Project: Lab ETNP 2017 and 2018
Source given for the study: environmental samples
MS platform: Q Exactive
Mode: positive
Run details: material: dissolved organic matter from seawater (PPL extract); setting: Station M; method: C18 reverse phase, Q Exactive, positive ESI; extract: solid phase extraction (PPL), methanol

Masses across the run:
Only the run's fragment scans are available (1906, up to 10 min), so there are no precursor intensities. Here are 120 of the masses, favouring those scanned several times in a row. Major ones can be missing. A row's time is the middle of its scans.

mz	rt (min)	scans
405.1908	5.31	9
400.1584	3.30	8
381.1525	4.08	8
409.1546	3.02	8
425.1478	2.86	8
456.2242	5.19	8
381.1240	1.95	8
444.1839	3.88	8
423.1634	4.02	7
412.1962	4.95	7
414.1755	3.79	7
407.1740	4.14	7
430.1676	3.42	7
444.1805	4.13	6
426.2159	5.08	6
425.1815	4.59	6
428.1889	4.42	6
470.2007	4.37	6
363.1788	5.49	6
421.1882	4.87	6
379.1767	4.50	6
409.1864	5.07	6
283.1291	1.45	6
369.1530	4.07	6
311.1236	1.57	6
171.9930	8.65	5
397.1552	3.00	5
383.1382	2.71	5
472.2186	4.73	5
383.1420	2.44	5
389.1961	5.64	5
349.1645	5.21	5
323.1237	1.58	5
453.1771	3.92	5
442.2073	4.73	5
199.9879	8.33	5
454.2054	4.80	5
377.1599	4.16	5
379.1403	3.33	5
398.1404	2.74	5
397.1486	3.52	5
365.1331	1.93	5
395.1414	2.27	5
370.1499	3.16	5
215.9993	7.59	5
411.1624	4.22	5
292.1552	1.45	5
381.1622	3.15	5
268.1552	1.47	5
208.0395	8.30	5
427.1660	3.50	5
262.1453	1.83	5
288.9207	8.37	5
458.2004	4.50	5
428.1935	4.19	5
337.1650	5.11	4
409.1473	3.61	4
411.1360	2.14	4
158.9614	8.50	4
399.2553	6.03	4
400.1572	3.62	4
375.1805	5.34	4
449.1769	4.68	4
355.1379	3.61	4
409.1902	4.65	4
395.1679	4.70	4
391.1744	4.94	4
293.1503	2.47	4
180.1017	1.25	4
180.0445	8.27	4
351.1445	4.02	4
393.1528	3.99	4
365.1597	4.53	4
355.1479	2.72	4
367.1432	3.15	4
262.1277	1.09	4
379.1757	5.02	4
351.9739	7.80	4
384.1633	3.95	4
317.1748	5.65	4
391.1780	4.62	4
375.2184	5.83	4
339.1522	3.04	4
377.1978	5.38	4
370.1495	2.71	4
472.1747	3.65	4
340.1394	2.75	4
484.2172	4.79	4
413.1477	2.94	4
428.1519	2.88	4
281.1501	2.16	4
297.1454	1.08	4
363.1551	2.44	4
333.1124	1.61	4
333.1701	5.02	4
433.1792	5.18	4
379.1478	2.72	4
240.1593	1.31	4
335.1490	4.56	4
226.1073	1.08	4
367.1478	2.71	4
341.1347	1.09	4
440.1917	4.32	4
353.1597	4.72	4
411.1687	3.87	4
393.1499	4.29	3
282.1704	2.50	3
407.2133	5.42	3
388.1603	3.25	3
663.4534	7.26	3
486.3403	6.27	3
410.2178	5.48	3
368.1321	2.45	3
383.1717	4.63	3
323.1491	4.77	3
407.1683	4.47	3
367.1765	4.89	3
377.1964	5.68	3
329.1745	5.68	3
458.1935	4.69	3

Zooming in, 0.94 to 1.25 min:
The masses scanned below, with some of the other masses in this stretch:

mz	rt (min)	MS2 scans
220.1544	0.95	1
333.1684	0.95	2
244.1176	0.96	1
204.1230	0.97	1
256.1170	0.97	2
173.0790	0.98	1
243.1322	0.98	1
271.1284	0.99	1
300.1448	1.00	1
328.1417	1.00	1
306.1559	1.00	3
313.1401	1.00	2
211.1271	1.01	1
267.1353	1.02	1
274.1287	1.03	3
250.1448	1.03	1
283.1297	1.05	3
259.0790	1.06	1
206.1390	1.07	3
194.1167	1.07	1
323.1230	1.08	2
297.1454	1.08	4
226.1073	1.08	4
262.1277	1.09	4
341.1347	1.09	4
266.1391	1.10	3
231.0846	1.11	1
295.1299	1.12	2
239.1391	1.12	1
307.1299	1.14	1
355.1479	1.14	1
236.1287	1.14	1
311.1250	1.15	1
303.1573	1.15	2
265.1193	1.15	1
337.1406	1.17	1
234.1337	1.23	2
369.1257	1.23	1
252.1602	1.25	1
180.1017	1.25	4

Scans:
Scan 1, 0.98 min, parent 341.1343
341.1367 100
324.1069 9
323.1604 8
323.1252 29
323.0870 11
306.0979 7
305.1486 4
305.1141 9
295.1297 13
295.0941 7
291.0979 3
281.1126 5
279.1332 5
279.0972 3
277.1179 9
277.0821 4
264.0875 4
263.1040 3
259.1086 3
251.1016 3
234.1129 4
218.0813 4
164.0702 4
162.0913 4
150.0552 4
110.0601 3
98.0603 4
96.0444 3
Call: Neutral losses: NH3 to 324.1069, 2 H2O to 305.1141, CH2O2 to 295.1297, CH2O2 + H2O to 277.1179. Low-mass fragments fit 110.0601 C6H8NO+, 98.0603 C5H8NO+, 96.0444 C5H6NO+. No formula scored well. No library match.

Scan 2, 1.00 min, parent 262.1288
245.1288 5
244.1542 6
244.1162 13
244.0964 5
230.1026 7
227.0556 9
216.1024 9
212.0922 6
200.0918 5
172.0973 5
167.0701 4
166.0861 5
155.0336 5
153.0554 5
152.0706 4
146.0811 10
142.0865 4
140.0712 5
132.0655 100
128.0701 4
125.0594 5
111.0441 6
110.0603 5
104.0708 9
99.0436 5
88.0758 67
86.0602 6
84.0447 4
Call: Ion C11H20NO6+, likely [M+H]+ of C11H19NO6; structure open.
Annotated peaks:
230.1026 C10H16NO5+
212.0922 C10H14NO4+
200.0918 C9H14NO4+
172.0973 C8H14NO3+
167.0701 C9H11O3+
166.0861 C9H12NO2+
153.0554 C8H9O3+
152.0706 C8H10NO2+
146.0811 C6H12NO3+
142.0865 C7H12NO2+
140.0712 C7H10NO2+
132.0655 C5H10NO3+
128.0701 C6H10NO2+
125.0594 C7H9O2+
111.0441 C6H7O2+
110.0603 C6H8NO+
104.0708 C4H10NO2+
99.0436 C5H7O2+
88.0758 C4H10NO+
86.0602 C4H8NO+
84.0447 C4H6NO+

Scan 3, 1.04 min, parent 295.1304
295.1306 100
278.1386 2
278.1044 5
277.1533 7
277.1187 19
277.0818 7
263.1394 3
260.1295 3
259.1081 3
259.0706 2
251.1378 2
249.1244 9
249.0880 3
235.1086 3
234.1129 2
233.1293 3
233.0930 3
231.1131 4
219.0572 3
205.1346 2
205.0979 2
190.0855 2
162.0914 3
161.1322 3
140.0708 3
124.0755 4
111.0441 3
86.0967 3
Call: Ion formula C14H19N2O5+; adduct and structure open.
Annotated peaks:
295.1306 C14H19N2O5+ precursor
277.1187 C14H17N2O4+
259.1081 C14H15N2O3+
249.1244 C13H17N2O3+
249.0880 C12H13N2O4+
235.1086 C12H15N2O3+
234.1129 C13H16NO3+
233.1293 C13H17N2O2+
233.0930 C12H13N2O3+
231.1131 C13H15N2O2+
205.1346 C12H17N2O+
205.0979 C11H13N2O2+
190.0855 C11H12NO2+
162.0914 C10H12NO+
161.1322 C12H17+
140.0708 C7H10NO2+
124.0755 C7H10NO+
111.0441 C6H7O2+
86.0967 C5H12N+

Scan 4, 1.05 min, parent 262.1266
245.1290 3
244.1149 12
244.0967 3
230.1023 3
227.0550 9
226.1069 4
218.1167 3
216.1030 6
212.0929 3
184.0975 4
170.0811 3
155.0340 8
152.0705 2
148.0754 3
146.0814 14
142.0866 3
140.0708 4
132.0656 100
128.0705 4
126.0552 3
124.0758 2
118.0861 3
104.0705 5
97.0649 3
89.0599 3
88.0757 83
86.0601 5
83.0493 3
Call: Low-mass fragments fit 132.0656 C5H10NO3+, 88.0757 C4H10NO+. Formula candidates: C9H21NNaO6+ 0.25. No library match.

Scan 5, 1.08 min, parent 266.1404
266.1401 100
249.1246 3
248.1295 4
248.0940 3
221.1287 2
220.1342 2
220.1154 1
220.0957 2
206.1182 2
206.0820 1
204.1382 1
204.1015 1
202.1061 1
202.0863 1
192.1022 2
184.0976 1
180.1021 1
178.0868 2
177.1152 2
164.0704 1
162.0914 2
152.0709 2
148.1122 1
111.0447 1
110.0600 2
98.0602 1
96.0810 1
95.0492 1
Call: Neutral losses: H2O to 248.1295, CH2O2 to 220.1342, C2H4O2 to 206.1182. Low-mass fragments fit 152.0709 C8H10NO2+, 148.1122 C10H14N+, 111.0447 C6H7O2+, 110.0600 C6H8NO+, 98.0602 C5H8NO+, 96.0810 C6H10N+, 95.0492 C6H7O+. No formula scored well. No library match.

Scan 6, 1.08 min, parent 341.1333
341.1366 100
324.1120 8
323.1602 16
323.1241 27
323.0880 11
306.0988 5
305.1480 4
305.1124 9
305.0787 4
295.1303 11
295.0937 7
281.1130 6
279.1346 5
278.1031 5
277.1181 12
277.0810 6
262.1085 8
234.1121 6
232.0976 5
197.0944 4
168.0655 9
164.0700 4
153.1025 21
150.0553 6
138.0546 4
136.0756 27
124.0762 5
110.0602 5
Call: Neutral losses: H2O to 323.1241, 2 H2O to 305.1124, C2H4O2 to 281.1130, CH2O2 + H2O to 277.1181. Formula candidates: C15H21N2O7+ 0.58. Top candidate: [M+H]+ of C15H20N2O7. Under C15H21N2O7+: peaks explained: 323.1241 C15H19N2O6+, 306.0988 C15H16NO6+, 305.1124 C15H17N2O5+, 295.1303 C14H19N2O5+, 295.0937 C13H15N2O6+, 281.1130 C13H17N2O5+, 279.1346 C14H19N2O4+, 278.1031 C14H16NO5+, 277.1181 C14H17N2O4+, 277.0810 C13H13N2O5+, 262.1085 C14H16NO4+, 234.1121 C13H16NO3+, 232.0976 C13H14NO3+, 168.0655 C8H10NO3+, 164.0700 C9H10NO2+, 153.1025 C8H13N2O+, 150.0553 C8H8NO2+, 138.0546 C7H8NO2+, 136.0756 C8H10NO+, 124.0762 C7H10NO+, 110.0602 C6H8NO+. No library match.

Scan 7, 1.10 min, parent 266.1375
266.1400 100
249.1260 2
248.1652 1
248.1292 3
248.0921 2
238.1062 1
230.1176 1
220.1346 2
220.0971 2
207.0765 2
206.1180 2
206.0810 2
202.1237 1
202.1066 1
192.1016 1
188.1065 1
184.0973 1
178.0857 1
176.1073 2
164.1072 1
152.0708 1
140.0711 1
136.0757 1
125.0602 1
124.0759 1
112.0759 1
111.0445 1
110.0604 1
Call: Ion formula probably C14H20NO4+. This scan alone may not settle the call.
Annotated peaks:
266.1400 C14H20NO4+ precursor
248.1292 C14H18NO3+
230.1176 C14H16NO2+
220.0971 C12H14NO3+
206.1180 C12H16NO2+
206.0810 C11H12NO3+
202.1237 C13H16NO+
202.1066 C9H16NO4+
192.1016 C11H14NO2+
188.1065 C12H14NO+
184.0973 C9H14NO3+
178.0857 C10H12NO2+
176.1073 C11H14NO+
164.1072 C10H14NO+
152.0708 C8H10NO2+
140.0711 C7H10NO2+
136.0757 C8H10NO+
125.0602 C7H9O2+
124.0759 C7H10NO+
112.0759 C6H10NO+
111.0445 C6H7O2+
110.0604 C6H8NO+

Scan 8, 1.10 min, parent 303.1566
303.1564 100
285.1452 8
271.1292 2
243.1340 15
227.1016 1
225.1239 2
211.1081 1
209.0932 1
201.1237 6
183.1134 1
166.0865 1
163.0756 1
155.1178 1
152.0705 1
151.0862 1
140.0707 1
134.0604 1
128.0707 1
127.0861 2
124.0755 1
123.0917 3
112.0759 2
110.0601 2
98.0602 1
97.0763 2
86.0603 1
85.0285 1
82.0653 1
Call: Ion C13H23N2O6+, likely [M+H]+ of C13H22N2O6; structure open.
Annotated peaks:
303.1564 C13H23N2O6+ precursor
285.1452 C13H21N2O5+
271.1292 C12H19N2O5+
243.1340 C11H19N2O4+
225.1239 C11H17N2O3+
211.1081 C10H15N2O3+
209.0932 C10H13N2O3+
201.1237 C9H17N2O3+
183.1134 C9H15N2O2+
166.0865 C9H12NO2+
163.0756 C10H11O2+
155.1178 C8H15N2O+
152.0705 C8H10NO2+
151.0862 C8H11N2O+
140.0707 C7H10NO2+
134.0604 C8H8NO+
128.0707 C6H10NO2+
127.0861 C6H11N2O+
124.0755 C7H10NO+
123.0917 C7H11N2+
112.0759 C6H10NO+
110.0601 C6H8NO+
98.0602 C5H8NO+
97.0763 C5H9N2+
86.0603 C4H8NO+
85.0285 C4H5O2+
82.0653 C5H8N+

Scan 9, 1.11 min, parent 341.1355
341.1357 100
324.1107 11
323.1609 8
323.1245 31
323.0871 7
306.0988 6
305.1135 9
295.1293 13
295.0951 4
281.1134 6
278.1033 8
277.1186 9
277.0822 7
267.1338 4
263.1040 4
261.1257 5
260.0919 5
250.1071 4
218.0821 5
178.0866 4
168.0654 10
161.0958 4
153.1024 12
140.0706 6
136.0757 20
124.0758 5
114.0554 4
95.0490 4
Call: Ion formula probably C15H21N2O7+. This ion alone may not settle the call.
Annotated peaks:
341.1357 C15H21N2O7+ precursor
323.1245 C15H19N2O6+
306.0988 C15H16NO6+
305.1135 C15H17N2O5+
295.1293 C14H19N2O5+
281.1134 C13H17N2O5+
278.1033 C14H16NO5+
277.1186 C14H17N2O4+
277.0822 C13H13N2O5+
267.1338 C13H19N2O4+
263.1040 C13H15N2O4+
260.0919 C14H14NO4+
250.1071 C13H16NO4+
218.0821 C12H12NO3+
178.0866 C10H12NO2+
168.0654 C8H10NO3+
161.0958 C11H13O+
153.1024 C8H13N2O+
140.0706 C7H10NO2+
136.0757 C8H10NO+
124.0758 C7H10NO+
114.0554 C5H8NO2+
95.0490 C6H7O+

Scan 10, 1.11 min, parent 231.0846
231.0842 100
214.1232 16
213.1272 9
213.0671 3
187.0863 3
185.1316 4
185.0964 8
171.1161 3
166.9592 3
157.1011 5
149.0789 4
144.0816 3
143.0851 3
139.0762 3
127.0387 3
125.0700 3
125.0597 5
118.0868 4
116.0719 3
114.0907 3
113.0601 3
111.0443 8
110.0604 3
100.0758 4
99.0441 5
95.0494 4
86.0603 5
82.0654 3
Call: Ion formula probably C8H16NaO6+. This scan alone may not settle the call.

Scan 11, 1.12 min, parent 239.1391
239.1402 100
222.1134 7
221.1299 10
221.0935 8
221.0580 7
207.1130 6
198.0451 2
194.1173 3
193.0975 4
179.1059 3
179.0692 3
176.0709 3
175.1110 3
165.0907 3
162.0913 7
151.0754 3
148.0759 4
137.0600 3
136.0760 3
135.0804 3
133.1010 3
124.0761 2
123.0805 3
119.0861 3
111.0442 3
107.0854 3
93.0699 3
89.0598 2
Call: Ion formula probably C12H19N2O3+.
Annotated peaks:
239.1402 C12H19N2O3+ precursor
222.1134 C12H16NO3+
207.1130 C11H15N2O2+
194.1173 C11H16NO2+
193.0975 C10H13N2O2+
179.1059 C11H15O2+
176.0709 C10H10NO2+
165.0907 C10H13O2+
162.0913 C10H12NO+
151.0754 C9H11O2+
148.0759 C9H10NO+
137.0600 C8H9O2+
136.0760 C8H10NO+
135.0804 C9H11O+
133.1010 C10H13+
124.0761 C7H10NO+
123.0805 C8H11O+
119.0861 C9H11+
111.0442 C6H7O2+
107.0854 C8H11+
93.0699 C7H9+

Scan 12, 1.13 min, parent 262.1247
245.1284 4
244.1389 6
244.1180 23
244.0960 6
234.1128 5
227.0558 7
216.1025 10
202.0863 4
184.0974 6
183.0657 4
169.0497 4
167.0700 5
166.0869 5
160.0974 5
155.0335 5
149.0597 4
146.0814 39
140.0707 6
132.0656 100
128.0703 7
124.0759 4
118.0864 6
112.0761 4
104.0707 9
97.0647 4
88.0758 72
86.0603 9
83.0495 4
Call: Low-mass fragments fit 118.0864 C5H12NO2+, 104.0707 C4H10NO2+, 88.0758 C4H10NO+, 86.0603 C4H8NO+. No formula scored well. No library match.

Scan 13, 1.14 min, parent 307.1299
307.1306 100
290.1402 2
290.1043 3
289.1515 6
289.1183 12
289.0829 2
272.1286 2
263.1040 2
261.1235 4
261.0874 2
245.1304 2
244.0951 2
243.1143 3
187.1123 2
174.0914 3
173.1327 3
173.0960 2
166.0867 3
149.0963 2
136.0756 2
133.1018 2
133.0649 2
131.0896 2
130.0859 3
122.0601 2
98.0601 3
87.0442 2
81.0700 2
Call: Ion formula probably C15H19N2O5+. This scan alone may not settle the call.
Annotated peaks:
307.1306 C15H19N2O5+ precursor
289.1183 C15H17N2O4+
263.1040 C13H15N2O4+
261.1235 C14H17N2O3+
261.0874 C13H13N2O4+
187.1123 C13H15O+
174.0914 C11H12NO+
173.1327 C13H17+
173.0960 C12H13O+
166.0867 C9H12NO2+
149.0963 C10H13O+
136.0756 C8H10NO+
133.1018 C10H13+
133.0649 C9H9O+
130.0859 C6H12NO2+
122.0601 C7H8NO+
98.0601 C5H8NO+
87.0442 C4H7O2+
81.0700 C6H9+

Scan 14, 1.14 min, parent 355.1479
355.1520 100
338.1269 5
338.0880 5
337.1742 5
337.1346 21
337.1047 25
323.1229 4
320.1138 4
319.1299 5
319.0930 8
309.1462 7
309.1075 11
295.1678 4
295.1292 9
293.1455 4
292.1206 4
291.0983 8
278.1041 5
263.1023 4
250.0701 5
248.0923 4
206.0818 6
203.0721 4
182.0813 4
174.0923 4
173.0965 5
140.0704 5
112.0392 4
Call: Neutral losses: CH4O to 323.1229. Low-mass fragments fit 112.0392 C5H6NO2+. No formula scored well. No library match.

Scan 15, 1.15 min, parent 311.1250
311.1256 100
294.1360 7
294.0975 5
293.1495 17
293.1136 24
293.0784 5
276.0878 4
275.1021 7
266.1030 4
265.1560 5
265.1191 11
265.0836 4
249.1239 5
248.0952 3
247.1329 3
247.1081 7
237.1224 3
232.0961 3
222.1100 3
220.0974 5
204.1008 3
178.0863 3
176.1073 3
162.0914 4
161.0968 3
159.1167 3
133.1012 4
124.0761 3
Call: Neutral losses: NH3 to 294.0975, H2O to 293.1136, CH2O2 to 265.1191, CH2O2 + H2O to 247.1081. Low-mass fragments fit 159.1167 C12H15+, 133.1012 C10H13+, 124.0761 C7H10NO+. No formula scored well. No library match.

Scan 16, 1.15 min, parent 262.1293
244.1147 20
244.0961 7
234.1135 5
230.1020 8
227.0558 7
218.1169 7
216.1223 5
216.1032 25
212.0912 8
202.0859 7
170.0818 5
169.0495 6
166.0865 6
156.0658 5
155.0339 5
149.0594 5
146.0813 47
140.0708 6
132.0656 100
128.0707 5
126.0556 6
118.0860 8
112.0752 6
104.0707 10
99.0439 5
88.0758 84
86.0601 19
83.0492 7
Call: Ion C11H20NO6+, likely [M+H]+ of C11H19NO6; structure open.
Annotated peaks:
230.1020 C10H16NO5+
216.1223 C10H18NO4+
212.0912 C10H14NO4+
170.0818 C8H12NO3+
169.0495 C8H9O4+
166.0865 C9H12NO2+
156.0658 C7H10NO3+
149.0594 C9H9O2+
146.0813 C6H12NO3+
140.0708 C7H10NO2+
132.0656 C5H10NO3+
128.0707 C6H10NO2+
126.0556 C6H8NO2+
118.0860 C5H12NO2+
112.0752 C6H10NO+
104.0707 C4H10NO2+
99.0439 C5H7O2+
88.0758 C4H10NO+
86.0601 C4H8NO+
83.0492 C5H7O+

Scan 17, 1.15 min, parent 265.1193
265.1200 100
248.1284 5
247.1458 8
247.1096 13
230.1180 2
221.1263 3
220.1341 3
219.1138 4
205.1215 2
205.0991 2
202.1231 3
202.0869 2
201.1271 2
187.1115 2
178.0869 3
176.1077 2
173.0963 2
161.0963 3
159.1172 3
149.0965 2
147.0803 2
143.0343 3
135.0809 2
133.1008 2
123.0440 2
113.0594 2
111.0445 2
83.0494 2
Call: Ion formula probably C13H17N2O4+. This ion alone may not settle the call.

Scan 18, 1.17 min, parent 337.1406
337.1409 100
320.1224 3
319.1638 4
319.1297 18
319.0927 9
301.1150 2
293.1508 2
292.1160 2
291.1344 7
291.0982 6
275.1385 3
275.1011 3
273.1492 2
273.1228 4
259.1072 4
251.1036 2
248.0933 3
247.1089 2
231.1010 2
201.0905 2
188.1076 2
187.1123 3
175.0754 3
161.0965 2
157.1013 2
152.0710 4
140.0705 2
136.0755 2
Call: Neutral losses: H2O to 319.1297, CO2 to 293.1508, CH2O2 to 291.1344, C2H6O to 291.0982. Low-mass fragments fit 157.1013 C12H13+, 152.0710 C8H10NO2+. No formula scored well. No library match.

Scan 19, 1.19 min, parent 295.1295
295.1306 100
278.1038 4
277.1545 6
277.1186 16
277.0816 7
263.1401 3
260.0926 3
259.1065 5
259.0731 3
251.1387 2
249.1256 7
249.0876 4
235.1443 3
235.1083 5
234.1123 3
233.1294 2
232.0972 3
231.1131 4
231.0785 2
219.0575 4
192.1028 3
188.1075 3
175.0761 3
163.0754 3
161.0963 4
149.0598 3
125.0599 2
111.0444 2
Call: Ion C14H19N2O5+, likely [M+H]+ of C14H18N2O5; structure open.
Annotated peaks:
295.1306 C14H19N2O5+ precursor
278.1038 C14H16NO5+
277.1186 C14H17N2O4+
260.0926 C14H14NO4+
251.1387 C13H19N2O3+
249.0876 C12H13N2O4+
235.1083 C12H15N2O3+
234.1123 C13H16NO3+
233.1294 C13H17N2O2+
232.0972 C13H14NO3+
231.1131 C13H15N2O2+
192.1028 C11H14NO2+
188.1075 C12H14NO+
175.0761 C11H11O2+
163.0754 C10H11O2+
161.0963 C11H13O+
149.0598 C9H9O2+
125.0599 C7H9O2+
111.0444 C6H7O2+

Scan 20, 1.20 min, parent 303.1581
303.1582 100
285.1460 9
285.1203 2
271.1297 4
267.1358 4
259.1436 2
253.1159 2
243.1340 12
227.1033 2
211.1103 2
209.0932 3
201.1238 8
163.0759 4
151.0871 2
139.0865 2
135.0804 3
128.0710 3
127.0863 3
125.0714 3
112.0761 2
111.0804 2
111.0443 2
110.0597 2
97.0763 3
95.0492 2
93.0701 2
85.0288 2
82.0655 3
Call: Low-mass fragments fit 151.0871 C8H11N2O+, 128.0710 C6H10NO2+, 125.0714 C6H9N2O+, 112.0761 C6H10NO+, 111.0443 C6H7O2+, 97.0763 C5H9N2+, 95.0492 C6H7O+, 93.0701 C7H9+, 85.0288 C4H5O2+, 82.0655 C5H8N+. No formula scored well. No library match.

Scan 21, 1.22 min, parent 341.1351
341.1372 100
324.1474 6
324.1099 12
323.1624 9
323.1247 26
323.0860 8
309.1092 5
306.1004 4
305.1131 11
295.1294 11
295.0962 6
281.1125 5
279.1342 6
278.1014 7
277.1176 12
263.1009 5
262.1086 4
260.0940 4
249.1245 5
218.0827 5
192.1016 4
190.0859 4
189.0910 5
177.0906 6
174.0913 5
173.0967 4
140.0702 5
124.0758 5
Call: Neutral losses: NH3 to 324.1099, H2O to 323.1247, 2 H2O to 305.1131, CH2O2 to 295.1294. Low-mass fragments fit 124.0758 C7H10NO+. No formula scored well. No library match.

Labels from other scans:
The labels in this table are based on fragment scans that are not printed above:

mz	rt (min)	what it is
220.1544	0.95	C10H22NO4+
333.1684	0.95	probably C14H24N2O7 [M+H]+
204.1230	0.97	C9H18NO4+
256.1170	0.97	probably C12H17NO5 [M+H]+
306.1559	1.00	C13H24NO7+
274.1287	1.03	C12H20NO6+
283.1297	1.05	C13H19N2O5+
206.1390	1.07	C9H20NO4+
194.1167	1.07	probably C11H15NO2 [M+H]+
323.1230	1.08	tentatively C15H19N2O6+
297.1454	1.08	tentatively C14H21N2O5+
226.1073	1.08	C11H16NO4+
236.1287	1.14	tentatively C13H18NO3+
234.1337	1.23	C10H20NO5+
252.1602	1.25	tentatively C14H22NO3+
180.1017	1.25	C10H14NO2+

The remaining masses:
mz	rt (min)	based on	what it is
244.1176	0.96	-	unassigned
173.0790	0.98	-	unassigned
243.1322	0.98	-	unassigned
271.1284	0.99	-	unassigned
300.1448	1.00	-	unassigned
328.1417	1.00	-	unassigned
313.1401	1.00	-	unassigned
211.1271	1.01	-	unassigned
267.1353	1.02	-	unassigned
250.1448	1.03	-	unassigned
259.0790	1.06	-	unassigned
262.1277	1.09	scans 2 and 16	probably C11H19NO6 [M+H]+
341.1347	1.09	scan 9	tentatively C15H21N2O7+
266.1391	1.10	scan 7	tentatively C14H20NO4+
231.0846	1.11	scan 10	tentatively C8H16NaO6+
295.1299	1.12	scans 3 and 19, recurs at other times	probably C14H18N2O5 [M+H]+ (perhaps background, or a peak's tail)
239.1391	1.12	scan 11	tentatively C12H19N2O3+
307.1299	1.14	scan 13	tentatively C15H19N2O5+
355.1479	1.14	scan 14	unassigned
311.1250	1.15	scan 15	unassigned
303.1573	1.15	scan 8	probably C13H22N2O6 [M+H]+
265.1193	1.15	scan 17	tentatively C13H17N2O4+
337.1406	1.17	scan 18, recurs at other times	unassigned (perhaps background, or a peak's tail)
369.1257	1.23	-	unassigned